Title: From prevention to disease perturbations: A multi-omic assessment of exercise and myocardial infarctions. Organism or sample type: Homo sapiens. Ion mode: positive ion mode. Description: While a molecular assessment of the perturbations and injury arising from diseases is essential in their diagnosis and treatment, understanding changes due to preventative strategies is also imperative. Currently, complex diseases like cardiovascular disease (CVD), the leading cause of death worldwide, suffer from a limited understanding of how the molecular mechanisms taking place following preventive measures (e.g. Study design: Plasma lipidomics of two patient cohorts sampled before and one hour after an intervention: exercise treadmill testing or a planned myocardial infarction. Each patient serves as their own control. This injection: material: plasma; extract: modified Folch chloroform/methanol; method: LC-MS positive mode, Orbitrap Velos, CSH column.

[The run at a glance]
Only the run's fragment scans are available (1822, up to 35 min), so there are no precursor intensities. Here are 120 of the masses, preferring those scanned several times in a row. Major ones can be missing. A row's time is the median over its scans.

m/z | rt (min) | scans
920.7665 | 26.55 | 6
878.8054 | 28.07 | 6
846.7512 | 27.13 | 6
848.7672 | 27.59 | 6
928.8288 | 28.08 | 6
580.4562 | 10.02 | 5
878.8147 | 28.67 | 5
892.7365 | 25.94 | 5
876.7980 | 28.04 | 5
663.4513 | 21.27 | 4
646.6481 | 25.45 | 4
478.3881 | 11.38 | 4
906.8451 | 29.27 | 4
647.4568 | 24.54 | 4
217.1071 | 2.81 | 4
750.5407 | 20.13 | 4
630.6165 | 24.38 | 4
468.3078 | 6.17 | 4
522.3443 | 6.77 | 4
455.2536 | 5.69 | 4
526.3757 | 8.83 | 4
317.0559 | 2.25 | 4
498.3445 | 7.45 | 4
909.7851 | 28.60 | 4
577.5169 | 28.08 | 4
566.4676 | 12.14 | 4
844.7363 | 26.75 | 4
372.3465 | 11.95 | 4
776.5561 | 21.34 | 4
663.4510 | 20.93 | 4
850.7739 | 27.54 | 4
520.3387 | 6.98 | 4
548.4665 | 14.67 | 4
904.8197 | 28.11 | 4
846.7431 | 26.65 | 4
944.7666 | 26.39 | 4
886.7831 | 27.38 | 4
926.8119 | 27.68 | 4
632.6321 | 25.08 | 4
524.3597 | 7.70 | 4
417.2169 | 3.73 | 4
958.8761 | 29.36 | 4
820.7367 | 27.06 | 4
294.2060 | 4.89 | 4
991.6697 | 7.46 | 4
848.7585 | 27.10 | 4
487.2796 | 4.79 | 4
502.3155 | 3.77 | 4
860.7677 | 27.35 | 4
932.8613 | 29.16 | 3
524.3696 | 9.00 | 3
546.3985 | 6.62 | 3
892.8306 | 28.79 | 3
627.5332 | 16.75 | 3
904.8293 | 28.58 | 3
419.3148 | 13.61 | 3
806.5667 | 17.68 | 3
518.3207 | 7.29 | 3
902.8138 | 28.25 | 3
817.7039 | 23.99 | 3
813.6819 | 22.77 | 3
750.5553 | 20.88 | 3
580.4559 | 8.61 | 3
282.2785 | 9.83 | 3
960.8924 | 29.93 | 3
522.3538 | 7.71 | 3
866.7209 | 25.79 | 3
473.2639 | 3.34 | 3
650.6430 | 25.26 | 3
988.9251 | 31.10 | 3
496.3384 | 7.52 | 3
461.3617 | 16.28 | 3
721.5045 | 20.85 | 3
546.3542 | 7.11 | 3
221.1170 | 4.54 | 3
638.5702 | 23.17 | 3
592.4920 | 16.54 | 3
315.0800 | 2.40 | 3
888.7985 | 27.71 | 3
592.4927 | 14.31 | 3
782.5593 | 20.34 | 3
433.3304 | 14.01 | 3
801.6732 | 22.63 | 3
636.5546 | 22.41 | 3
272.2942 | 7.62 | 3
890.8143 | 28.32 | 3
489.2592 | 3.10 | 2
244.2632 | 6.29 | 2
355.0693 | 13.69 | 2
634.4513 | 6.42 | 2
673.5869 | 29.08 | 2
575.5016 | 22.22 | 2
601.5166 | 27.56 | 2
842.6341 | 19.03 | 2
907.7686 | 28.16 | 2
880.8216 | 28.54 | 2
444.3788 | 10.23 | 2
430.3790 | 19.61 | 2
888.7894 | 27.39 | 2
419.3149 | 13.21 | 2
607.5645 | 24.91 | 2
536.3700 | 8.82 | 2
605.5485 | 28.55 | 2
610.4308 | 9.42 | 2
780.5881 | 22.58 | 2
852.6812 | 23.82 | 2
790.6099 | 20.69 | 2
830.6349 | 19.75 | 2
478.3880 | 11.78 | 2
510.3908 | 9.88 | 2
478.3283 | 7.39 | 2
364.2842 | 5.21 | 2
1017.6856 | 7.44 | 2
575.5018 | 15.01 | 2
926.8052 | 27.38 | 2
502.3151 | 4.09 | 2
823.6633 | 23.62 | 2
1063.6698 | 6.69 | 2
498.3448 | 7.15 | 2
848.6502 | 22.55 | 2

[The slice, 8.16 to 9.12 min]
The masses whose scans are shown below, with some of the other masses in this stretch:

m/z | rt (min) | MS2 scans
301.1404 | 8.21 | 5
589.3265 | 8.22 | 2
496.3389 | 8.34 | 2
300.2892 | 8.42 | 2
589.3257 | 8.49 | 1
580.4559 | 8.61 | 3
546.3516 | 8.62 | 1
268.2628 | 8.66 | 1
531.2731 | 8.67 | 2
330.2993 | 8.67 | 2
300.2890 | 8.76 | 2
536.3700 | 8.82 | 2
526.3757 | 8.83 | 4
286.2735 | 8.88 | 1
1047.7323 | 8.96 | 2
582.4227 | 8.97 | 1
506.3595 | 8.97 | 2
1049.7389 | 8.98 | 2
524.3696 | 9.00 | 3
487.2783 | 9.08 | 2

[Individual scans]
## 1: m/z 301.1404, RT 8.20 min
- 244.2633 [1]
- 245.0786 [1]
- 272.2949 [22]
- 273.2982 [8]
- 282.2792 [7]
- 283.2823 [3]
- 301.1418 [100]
Ion formula C16H22NaO4+; adduct and structure open. Another ion of the same compound would help confirm this.

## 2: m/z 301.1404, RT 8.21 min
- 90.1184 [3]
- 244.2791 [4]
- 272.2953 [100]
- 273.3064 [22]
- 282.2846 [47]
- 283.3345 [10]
Ion formula C16H22NaO4+; adduct and structure open. Another ion of the same compound would help confirm this. Much of the strong signal is not assigned to this ion.

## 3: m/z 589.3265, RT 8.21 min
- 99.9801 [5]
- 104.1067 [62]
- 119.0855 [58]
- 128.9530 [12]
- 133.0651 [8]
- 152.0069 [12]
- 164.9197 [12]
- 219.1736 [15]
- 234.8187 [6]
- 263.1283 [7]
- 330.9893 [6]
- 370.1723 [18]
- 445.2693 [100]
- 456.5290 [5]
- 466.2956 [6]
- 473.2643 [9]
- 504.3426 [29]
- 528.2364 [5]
By mass alone: 119.0855 C9H11+, 104.1067 C5H14NO+. Commonly read as 104.1067 (choline), though other structures fit.

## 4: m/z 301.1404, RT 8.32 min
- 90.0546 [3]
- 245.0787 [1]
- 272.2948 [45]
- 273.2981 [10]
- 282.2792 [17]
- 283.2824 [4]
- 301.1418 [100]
Ion formula C16H22NaO4+; adduct and structure open. Another ion of the same compound would help confirm this.

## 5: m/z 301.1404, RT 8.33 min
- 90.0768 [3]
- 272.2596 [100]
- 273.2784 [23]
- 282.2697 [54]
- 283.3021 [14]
Ion formula C16H22NaO4+; adduct and structure open. Another ion of the same compound would help confirm this. Much of the strong signal is not assigned to this ion.

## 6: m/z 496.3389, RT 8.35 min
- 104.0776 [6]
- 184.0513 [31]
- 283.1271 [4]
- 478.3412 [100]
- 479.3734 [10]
Ion formula C24H51NO7P+; adduct and structure open. This scan alone may not settle the call. Much of the strong signal is not assigned to this ion.

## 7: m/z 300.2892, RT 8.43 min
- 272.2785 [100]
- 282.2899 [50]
Ion formula C18H38NO2+; adduct and structure open. Much of the strong signal is not assigned to this ion.

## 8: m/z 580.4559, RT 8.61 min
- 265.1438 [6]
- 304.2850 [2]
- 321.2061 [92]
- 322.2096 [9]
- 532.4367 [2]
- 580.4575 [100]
Ranked ion formulas (unconfirmed): C34H62NO6+ 0.88. Under C34H62NO6+: assigned product ions: 321.2061 C19H29O4+, 265.1438 C15H21O4+.

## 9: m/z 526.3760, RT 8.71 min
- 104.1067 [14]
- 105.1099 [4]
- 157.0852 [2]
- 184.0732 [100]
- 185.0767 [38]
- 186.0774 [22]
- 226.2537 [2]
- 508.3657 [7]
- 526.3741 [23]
Ion formula C26H55NO7P+; adduct and structure open. Class: Glycerophospholipids. What was isolated is the M+2 isotope of that ion.

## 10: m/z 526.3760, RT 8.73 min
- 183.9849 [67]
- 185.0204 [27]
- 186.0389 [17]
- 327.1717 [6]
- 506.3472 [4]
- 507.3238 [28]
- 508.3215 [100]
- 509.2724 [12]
Ion formula probably C26H55NO7P+. What was isolated is the M+2 isotope of that ion.

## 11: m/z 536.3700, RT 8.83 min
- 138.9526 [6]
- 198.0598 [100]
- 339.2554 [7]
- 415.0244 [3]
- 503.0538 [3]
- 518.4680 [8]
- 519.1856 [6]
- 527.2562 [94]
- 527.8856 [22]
Ion formula probably C27H55NO7P+. Much of the strong signal is not assigned to this ion.

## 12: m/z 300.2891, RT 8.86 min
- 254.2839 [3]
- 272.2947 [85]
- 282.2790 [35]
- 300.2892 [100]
C18H38NO2+; most likely C18H37NO2 as [M+H]+. No structure assigned.
Peak formulas, by exact mass: m/z 300.2892 C18H38NO2+ (precursor); m/z 282.2790 C18H36NO+ (H2O lost); m/z 272.2947 C17H38NO+ (CO lost)

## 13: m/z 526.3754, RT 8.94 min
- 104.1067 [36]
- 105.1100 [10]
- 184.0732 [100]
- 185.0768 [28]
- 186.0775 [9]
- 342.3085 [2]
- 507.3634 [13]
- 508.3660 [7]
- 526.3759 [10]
Ion formula probably C26H55NO7P+. What was isolated is the M+2 isotope of that ion.

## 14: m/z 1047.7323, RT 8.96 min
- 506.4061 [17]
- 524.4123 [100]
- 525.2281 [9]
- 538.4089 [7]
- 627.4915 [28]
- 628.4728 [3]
Ion formula C52H109N2O14P2+; adduct and structure open. This scan alone may not settle the call. Much of the strong signal is not assigned to this ion.

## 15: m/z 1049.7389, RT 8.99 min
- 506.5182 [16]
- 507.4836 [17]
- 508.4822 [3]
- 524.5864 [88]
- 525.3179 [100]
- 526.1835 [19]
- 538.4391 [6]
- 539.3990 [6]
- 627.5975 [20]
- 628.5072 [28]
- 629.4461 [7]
Ion formula C52H109N2O14P2+; adduct and structure open. What was isolated is the M+2 isotope of that ion.

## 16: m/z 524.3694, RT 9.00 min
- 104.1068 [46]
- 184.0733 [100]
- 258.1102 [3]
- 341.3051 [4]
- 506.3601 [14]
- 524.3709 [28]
Level 3: LPC 18:0 | C26H54NO7P | [M+H]+.
Peak formulas, by exact mass: m/z 524.3709 C26H55NO7P+ (precursor); m/z 506.3601 C26H53NO6P+ (H2O lost); m/z 184.0733 C5H15NO4P+; m/z 104.1068 C5H14NO+

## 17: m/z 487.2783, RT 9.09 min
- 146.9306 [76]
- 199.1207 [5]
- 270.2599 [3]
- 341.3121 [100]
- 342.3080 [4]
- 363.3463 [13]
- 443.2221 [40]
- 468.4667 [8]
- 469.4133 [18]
Ion formula probably C23H45NaO7P+. This scan alone may not settle the call.

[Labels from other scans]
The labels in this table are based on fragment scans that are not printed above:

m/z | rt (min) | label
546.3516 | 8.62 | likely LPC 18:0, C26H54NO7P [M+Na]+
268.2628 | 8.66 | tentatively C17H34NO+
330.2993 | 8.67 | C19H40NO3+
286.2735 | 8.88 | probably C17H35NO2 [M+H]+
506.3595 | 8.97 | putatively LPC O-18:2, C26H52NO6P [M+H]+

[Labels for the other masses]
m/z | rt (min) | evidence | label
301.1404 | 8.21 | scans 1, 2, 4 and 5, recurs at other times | probably C16H22NaO4+ (perhaps background, or a peak's tail)
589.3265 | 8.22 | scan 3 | not assigned
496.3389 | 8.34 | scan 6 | probably C24H51NO7P+ (the spectrum may be mixed)
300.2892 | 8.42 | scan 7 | probably C18H38NO2+ (the spectrum may be mixed)
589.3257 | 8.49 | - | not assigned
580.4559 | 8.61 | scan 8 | not assigned
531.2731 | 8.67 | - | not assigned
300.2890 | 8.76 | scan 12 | probably C18H37NO2 [M+H]+
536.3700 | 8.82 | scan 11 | tentatively C27H55NO7P+ (the spectrum may be mixed)
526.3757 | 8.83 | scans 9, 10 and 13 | perhaps an isotope peak of C26H55NO7P+
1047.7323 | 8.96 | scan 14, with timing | probably [2M+H]+ of the molecule that gives 524.3696 (LPC 18:0)
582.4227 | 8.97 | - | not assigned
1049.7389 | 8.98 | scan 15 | perhaps an isotope peak of C52H109N2O14P2+
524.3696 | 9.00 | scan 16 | LPC 18:0, C26H54NO7P [M+H]+
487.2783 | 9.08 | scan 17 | tentatively C23H45NaO7P+

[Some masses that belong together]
- At 9.00 min, 2 masses probably come from one molecule, LPC 18:0 (C26H54NO7P): 524.3696 [M+H]+ and 1047.7323 [2M+H]+.